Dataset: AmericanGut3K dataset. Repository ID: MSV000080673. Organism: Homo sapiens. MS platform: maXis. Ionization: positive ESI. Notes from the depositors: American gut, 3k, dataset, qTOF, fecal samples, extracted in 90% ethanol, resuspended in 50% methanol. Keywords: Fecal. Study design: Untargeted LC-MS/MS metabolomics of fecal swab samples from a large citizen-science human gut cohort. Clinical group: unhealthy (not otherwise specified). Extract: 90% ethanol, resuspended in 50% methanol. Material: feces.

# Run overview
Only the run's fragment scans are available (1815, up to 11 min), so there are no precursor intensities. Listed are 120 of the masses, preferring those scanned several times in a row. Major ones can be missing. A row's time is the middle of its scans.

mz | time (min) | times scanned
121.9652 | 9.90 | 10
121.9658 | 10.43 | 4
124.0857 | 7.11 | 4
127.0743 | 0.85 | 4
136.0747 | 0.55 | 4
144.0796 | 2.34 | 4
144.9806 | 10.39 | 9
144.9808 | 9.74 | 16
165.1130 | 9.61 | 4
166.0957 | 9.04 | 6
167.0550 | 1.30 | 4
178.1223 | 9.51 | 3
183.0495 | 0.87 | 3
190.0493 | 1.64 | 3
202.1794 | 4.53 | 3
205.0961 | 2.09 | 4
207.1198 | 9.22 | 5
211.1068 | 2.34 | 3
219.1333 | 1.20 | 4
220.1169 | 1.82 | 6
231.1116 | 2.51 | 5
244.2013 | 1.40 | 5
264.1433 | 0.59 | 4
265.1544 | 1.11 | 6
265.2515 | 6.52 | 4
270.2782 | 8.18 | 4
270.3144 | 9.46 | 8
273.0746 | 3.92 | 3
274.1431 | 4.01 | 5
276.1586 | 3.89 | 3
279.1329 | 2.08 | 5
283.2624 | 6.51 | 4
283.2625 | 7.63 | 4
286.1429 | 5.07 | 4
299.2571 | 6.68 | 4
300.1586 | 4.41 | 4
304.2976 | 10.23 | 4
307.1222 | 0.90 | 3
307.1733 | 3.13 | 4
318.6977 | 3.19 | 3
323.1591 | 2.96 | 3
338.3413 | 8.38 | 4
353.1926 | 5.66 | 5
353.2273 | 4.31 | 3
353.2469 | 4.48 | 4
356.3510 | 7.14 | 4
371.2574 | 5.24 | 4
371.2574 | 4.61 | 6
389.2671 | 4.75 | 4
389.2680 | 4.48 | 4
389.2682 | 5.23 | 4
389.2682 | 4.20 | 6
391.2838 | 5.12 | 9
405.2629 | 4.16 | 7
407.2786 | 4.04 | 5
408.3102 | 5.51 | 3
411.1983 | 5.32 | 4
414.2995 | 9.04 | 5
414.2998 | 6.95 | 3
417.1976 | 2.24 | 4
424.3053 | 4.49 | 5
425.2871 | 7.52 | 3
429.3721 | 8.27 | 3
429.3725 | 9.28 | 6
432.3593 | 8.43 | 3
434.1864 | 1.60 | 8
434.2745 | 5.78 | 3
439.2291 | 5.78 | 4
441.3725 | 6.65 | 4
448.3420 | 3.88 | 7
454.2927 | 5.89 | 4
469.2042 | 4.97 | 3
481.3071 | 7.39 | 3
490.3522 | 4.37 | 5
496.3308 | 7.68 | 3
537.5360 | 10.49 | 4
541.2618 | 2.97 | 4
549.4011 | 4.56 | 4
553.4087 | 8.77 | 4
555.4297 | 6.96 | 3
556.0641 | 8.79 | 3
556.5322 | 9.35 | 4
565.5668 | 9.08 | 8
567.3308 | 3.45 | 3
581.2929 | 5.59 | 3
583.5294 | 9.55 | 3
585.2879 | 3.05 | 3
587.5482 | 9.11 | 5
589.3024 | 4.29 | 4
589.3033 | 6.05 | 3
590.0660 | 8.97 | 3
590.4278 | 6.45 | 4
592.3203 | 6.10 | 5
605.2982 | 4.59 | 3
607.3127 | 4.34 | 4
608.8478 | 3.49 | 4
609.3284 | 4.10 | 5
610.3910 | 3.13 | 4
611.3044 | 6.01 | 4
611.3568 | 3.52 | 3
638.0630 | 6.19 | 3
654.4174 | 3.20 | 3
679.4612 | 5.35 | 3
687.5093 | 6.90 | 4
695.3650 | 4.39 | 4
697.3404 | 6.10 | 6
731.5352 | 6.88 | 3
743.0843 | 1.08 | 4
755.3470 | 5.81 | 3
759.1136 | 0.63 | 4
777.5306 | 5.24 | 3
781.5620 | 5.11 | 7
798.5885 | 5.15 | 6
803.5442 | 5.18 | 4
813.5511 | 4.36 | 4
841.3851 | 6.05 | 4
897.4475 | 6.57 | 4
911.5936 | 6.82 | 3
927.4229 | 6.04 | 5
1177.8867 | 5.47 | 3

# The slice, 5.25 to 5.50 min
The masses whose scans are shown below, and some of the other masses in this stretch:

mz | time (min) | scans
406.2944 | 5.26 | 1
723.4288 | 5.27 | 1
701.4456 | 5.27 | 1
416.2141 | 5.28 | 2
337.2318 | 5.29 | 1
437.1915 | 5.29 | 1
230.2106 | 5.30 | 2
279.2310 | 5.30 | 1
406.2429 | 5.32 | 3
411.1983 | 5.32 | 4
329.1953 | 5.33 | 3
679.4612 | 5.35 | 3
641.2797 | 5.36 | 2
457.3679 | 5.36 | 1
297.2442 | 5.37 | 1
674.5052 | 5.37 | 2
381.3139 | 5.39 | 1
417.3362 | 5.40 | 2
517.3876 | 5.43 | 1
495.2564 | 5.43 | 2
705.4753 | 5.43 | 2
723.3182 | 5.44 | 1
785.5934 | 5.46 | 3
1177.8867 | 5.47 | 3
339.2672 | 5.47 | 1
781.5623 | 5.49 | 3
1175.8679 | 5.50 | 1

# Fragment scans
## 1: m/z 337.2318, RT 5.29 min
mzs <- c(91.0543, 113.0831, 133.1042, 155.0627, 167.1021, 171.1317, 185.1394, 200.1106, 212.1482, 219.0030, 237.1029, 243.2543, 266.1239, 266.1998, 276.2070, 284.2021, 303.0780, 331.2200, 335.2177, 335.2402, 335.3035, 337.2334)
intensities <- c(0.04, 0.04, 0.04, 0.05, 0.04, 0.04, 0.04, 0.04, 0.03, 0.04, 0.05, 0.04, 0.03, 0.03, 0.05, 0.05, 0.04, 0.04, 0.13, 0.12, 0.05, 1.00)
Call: Ion formula C18H34NaO4+; adduct and structure open. This ion alone may not settle the call.

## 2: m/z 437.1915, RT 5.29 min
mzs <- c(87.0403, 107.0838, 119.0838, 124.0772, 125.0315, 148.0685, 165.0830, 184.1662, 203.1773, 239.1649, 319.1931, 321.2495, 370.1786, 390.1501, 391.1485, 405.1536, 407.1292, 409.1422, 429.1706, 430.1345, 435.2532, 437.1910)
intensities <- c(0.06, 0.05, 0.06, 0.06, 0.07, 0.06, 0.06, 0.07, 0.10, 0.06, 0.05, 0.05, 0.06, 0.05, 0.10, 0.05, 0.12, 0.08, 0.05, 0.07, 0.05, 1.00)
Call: Ion formula probably C24H30NaO6+. This scan alone may not settle the call.

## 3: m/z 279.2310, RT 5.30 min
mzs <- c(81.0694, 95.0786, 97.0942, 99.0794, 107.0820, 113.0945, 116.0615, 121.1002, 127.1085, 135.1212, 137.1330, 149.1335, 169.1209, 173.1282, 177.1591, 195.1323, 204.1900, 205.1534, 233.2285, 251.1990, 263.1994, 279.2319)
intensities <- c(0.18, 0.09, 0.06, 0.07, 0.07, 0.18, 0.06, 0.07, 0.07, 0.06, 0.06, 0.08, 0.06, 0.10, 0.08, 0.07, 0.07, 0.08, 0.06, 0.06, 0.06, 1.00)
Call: Ion formula probably C18H31O2+.

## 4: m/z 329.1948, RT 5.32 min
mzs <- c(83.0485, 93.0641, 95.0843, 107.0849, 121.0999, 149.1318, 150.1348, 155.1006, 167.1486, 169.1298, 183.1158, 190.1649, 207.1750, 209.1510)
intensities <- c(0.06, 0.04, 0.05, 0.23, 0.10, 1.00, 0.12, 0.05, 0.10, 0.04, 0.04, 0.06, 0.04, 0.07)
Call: Ion C17H29O6+, likely [M+H]+ of C17H28O6; structure open. Confidence 0.84. Class: Carboxylic acids and derivatives.
Peak formulas, by exact mass: m/z 83.0485 C5H7O+; m/z 95.0843 C7H11+; m/z 107.0849 C8H11+; m/z 121.0999 C9H13+; m/z 149.1318 C11H17+; m/z 183.1158 C14H15+; m/z 207.1750 C14H23O+; m/z 209.1510 C13H21O2+

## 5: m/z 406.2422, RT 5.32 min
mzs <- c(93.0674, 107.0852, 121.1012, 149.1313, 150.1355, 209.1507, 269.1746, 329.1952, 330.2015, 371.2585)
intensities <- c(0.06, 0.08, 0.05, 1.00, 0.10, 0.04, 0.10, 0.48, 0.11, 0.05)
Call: Ion C19H36NO8+, likely [M+NH4]+ of C19H32O8; structure open. Confidence 0.96. Class: Carboxylic acids and derivatives.
Peak formulas, by exact mass: m/z 107.0852 C8H11+; m/z 121.1012 C9H13+; m/z 149.1313 C11H17+; m/z 209.1507 C13H21O2+; m/z 269.1746 C15H25O4+; m/z 329.1952 C17H29O6+ (loss of C2H7NO2)

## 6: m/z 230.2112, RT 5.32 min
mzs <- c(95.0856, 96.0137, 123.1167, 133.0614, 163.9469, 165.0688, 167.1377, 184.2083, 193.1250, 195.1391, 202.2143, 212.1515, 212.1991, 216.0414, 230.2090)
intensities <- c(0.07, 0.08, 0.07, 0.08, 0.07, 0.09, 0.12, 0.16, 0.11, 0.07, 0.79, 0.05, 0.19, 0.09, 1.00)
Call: Ion formula probably C13H28NO2+. Confidence 0.88.
Peak formulas, by exact mass: m/z 95.0856 C7H11+; m/z 123.1167 C9H15+; m/z 202.2143 C12H28NO+ (loss of CO); m/z 212.1991 C13H26NO+ (loss of H2O); m/z 230.2090 C13H28NO2+ (precursor)

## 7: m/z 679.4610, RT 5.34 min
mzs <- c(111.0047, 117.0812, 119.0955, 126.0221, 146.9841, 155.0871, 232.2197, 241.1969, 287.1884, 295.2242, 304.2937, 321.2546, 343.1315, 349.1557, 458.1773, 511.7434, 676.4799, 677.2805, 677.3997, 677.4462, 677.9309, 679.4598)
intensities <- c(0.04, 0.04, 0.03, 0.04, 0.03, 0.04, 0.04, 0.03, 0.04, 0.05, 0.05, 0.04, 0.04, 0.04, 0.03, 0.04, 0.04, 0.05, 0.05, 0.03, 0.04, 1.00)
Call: Ion formula probably C33H68NaO12+. This ion alone may not settle the call.

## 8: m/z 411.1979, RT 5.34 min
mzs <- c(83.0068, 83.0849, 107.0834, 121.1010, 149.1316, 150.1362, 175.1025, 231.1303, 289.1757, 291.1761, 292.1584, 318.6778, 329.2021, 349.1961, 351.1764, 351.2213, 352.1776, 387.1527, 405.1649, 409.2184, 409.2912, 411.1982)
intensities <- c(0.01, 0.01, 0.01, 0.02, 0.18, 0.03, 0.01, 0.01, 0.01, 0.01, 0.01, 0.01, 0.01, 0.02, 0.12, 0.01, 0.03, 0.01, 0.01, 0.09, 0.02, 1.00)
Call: Appears at about the same time as scan 5, and the two masses fit one molecule, C19H32O8, as [M+NH4]+ there and [M+Na]+ here. So this ion is probably C19H32NaO8+.
Peak formulas, by exact mass: m/z 83.0849 C6H11+; m/z 121.1010 C9H13+; m/z 149.1316 C11H17+; m/z 291.1761 C14H27O6+; m/z 349.1961 C18H30NaO5+ (loss of CH2O3); m/z 351.1764 C17H28NaO6+ (loss of C2H4O2); m/z 411.1982 C19H32NaO8+ (precursor)

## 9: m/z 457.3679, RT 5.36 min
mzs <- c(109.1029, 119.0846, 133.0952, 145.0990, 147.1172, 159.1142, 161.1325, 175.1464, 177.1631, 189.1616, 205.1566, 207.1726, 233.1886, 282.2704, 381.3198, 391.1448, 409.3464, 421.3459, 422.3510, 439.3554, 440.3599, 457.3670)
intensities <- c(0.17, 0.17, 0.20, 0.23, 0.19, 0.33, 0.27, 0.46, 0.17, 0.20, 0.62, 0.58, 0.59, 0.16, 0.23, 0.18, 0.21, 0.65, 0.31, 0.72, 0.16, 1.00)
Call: Ion C30H49O3+, likely [M+H]+ of C30H48O3; structure open. Confidence 0.79.
Peak formulas, by exact mass: m/z 119.0846 C9H11+; m/z 145.0990 C11H13+; m/z 147.1172 C11H15+; m/z 159.1142 C12H15+; m/z 161.1325 C12H17+; m/z 175.1464 C13H19+; m/z 177.1631 C13H21+; m/z 189.1616 C14H21+; m/z 205.1566 C14H21O+; m/z 207.1726 C14H23O+; m/z 233.1886 C16H25O+; m/z 409.3464 C29H45O+ (loss of CH4O2); m/z 421.3459 C30H45O+ (loss of 2 H2O); m/z 439.3554 C30H47O2+ (loss of H2O); m/z 457.3670 C30H49O3+ (precursor)

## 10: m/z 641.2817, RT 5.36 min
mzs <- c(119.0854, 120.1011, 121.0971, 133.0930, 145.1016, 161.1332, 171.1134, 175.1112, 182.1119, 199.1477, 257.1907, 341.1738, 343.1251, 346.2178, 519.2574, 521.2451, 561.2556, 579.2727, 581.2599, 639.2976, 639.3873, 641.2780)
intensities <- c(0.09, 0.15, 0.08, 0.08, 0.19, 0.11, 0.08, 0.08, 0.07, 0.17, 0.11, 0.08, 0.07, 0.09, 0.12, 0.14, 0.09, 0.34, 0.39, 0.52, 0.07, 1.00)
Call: Mass differences fit C2H4O2 to 581.2599. Fragments with one fitting formula: 120.1011 C5H14NO2+.

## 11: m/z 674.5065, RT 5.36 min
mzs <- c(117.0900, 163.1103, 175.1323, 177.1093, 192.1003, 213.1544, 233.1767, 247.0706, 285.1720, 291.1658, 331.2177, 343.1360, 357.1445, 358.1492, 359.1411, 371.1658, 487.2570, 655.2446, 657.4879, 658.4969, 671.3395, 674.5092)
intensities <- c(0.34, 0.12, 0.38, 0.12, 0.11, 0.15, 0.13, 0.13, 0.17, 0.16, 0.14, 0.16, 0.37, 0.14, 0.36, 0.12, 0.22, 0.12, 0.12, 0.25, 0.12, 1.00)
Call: Ion formula probably C33H72NO12+. This scan alone may not settle the call.

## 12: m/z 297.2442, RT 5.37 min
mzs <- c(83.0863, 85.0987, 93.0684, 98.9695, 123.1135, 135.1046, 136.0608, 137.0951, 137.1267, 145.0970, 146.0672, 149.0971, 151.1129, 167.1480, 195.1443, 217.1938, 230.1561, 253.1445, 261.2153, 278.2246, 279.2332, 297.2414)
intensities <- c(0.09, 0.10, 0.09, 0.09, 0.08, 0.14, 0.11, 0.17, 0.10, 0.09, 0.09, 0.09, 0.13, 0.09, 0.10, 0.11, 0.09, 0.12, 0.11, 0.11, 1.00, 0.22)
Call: Ion C18H33O3+, likely [M+H]+ of C18H32O3; structure open. Confidence 0.70.
Peak formulas, by exact mass: m/z 83.0863 C6H11+; m/z 93.0684 C7H9+; m/z 137.0951 C9H13O+; m/z 217.1938 C16H25+; m/z 279.2332 C18H31O2+ (loss of H2O); m/z 297.2414 C18H33O3+ (precursor)

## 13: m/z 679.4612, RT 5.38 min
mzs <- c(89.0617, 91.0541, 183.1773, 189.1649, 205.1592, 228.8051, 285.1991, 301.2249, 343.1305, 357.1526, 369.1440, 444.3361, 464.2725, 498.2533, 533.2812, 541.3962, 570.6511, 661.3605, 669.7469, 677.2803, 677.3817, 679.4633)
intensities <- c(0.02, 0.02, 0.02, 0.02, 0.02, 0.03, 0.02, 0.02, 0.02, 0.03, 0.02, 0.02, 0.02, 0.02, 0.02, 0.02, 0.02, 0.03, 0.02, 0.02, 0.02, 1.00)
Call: Ion formula probably C33H68NaO12+. This ion alone may not settle the call.

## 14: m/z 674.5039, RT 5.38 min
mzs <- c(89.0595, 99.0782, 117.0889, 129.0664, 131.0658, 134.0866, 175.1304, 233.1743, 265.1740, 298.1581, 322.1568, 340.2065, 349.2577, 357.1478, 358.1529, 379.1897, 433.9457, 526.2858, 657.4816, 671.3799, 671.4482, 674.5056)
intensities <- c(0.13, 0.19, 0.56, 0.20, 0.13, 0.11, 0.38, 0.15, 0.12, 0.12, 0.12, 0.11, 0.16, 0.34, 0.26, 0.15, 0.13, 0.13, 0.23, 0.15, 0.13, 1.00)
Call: Ion formula C33H72NO12+; adduct and structure open. This scan alone may not settle the call.

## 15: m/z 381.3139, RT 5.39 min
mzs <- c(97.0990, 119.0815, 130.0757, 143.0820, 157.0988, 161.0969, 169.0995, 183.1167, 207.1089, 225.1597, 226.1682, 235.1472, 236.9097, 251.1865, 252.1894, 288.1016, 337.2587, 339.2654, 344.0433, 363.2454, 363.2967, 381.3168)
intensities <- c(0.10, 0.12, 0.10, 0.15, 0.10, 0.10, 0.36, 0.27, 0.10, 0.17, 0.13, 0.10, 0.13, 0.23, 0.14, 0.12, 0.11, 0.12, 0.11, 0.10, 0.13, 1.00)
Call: Ion formula C27H41O+; adduct and structure open. Possibly formed in the source.

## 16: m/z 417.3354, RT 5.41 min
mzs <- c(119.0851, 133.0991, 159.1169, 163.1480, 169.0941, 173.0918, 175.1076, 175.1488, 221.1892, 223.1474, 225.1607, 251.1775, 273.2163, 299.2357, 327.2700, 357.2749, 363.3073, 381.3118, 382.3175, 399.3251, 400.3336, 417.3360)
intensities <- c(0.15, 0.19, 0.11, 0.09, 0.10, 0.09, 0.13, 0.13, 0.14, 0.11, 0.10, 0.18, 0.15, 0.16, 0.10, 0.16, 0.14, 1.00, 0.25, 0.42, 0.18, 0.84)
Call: Ion formula C27H45O3+; adduct and structure open. Confidence 0.98. Class: Steroids and steroid derivatives.
Peak formulas, by exact mass: m/z 119.0851 C9H11+; m/z 133.0991 C10H13+; m/z 159.1169 C12H15+; m/z 163.1480 C12H19+; m/z 175.1488 C13H19+; m/z 221.1892 C15H25O+; m/z 223.1474 C17H19+; m/z 225.1607 C17H21+; m/z 299.2357 C21H31O+; m/z 327.2700 C23H35O+ (loss of C4H10O2); m/z 357.2749 C24H37O2+ (loss of C3H8O); m/z 381.3118 C27H41O+ (loss of 2 H2O); m/z 399.3251 C27H43O2+ (loss of H2O); m/z 417.3360 C27H45O3+ (precursor)

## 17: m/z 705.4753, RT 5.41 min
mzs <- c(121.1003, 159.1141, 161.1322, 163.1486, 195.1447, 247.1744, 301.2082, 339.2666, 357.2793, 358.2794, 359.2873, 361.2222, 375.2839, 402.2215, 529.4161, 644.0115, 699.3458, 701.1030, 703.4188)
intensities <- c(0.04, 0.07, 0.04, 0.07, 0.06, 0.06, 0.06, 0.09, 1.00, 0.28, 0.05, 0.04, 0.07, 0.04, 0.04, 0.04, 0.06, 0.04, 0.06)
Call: Ion formula probably C41H70O7P+. This scan alone may not settle the call. Confidence 0.64.
Peak formulas, by exact mass: m/z 121.1003 C9H13+; m/z 159.1141 C12H15+; m/z 161.1322 C12H17+; m/z 163.1486 C12H19+; m/z 357.2793 C24H37O2+; m/z 375.2839 C24H39O3+

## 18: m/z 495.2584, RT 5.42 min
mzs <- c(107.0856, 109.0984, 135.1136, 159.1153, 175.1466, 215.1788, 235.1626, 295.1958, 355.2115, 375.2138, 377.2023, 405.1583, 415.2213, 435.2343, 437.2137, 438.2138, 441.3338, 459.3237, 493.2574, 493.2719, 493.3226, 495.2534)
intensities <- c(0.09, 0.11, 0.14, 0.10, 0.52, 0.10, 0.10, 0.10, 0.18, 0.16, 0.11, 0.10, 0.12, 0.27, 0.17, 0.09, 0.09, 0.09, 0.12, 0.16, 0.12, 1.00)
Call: Ion formula probably C24H40NaO9+. This scan alone may not settle the call. Confidence 0.78.
Peak formulas, by exact mass: m/z 107.0856 C8H11+; m/z 159.1153 C12H15+; m/z 215.1788 C16H23+; m/z 355.2115 C19H31O6+; m/z 495.2534 C24H40NaO9+ (precursor)

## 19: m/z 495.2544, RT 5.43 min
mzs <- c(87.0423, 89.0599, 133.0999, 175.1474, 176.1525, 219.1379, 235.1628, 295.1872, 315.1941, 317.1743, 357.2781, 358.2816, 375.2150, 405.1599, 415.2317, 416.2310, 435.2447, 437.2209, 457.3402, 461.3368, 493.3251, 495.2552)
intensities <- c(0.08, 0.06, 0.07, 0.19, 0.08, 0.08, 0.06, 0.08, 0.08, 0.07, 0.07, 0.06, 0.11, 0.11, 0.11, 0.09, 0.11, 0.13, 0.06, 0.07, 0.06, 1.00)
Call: Ion formula probably C24H40NaO9+. This scan alone may not settle the call. Confidence 0.79.
Peak formulas, by exact mass: m/z 87.0423 C4H7O2+; m/z 89.0599 C4H9O2+; m/z 133.0999 C10H13+; m/z 175.1474 C13H19+; m/z 219.1379 C14H19O2+; m/z 235.1628 C13H24NaO2+; m/z 315.1941 C18H28NaO3+; m/z 495.2552 C24H40NaO9+ (precursor)

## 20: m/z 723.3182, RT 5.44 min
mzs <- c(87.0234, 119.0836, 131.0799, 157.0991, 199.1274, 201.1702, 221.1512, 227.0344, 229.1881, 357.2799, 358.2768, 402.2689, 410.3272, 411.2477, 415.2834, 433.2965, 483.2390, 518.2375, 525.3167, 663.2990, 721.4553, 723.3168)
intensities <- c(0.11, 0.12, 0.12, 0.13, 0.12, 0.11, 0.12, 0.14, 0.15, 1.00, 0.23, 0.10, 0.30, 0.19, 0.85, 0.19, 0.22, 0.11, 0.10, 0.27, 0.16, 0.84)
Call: Mass differences fit C2H4O2 to 663.2990.

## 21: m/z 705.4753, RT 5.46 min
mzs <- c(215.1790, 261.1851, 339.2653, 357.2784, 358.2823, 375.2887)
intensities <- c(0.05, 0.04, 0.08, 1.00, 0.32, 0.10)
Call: Ion formula probably C41H70O7P+. This scan alone may not settle the call. Confidence 0.58.
Peak formulas, by exact mass: m/z 215.1790 C16H23+; m/z 261.1851 C17H25O2+; m/z 357.2784 C24H37O2+; m/z 375.2887 C24H39O3+

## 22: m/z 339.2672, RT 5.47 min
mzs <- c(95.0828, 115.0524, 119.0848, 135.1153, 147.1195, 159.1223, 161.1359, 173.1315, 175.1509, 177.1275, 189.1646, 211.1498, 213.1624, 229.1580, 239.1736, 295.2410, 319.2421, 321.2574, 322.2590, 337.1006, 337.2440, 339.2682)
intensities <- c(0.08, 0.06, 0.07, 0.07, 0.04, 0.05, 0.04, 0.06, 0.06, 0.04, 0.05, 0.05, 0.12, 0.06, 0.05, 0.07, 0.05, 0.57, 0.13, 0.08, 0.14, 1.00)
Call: Ion formula probably C24H35O+. Confidence 0.56.
Peak formulas, by exact mass: m/z 115.0524 C9H7+; m/z 119.0848 C9H11+; m/z 135.1153 C10H15+; m/z 173.1315 C13H17+; m/z 177.1275 C12H17O+; m/z 189.1646 C14H21+; m/z 213.1624 C16H21+; m/z 229.1580 C16H21O+; m/z 295.2410 C22H31+ (loss of C2H4O); m/z 321.2574 C24H33+ (loss of H2O); m/z 339.2682 C24H35O+ (precursor)

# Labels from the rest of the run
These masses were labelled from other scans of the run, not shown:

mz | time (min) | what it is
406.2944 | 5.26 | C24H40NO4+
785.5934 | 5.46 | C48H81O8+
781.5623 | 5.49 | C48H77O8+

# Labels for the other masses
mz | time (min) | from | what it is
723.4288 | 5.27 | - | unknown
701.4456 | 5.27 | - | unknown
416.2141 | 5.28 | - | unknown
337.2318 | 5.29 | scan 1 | probably C18H34NaO4+
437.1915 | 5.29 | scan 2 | tentatively C24H30NaO6+
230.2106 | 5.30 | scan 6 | tentatively C13H28NO2+
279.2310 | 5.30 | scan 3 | tentatively C18H31O2+
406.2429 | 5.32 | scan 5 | probably C19H32O8 [M+NH4]+
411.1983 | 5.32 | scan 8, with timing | probably [M+Na]+ of the molecule that gives 406.2429 (C19H32O8)
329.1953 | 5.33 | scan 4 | probably C17H28O6 [M+H]+
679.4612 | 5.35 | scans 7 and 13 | tentatively C33H68NaO12+
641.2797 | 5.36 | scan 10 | unknown
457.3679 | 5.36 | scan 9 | probably C30H48O3 [M+H]+
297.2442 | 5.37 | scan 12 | probably C18H32O3 [M+H]+
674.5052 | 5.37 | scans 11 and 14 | tentatively C33H72NO12+
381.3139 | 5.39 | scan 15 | probably C27H41O+
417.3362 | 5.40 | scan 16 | C27H45O3+
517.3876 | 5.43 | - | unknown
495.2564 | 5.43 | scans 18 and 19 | tentatively C24H40NaO9+
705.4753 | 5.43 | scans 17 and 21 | tentatively C41H70O7P+
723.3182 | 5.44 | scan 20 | unknown
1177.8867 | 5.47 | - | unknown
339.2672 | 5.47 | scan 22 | tentatively C24H35O+
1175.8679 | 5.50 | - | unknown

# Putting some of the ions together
- At 5.32 min, 2 masses probably come from one molecule, C19H32O8: 406.2429 [M+NH4]+ and 411.1983 [M+Na]+.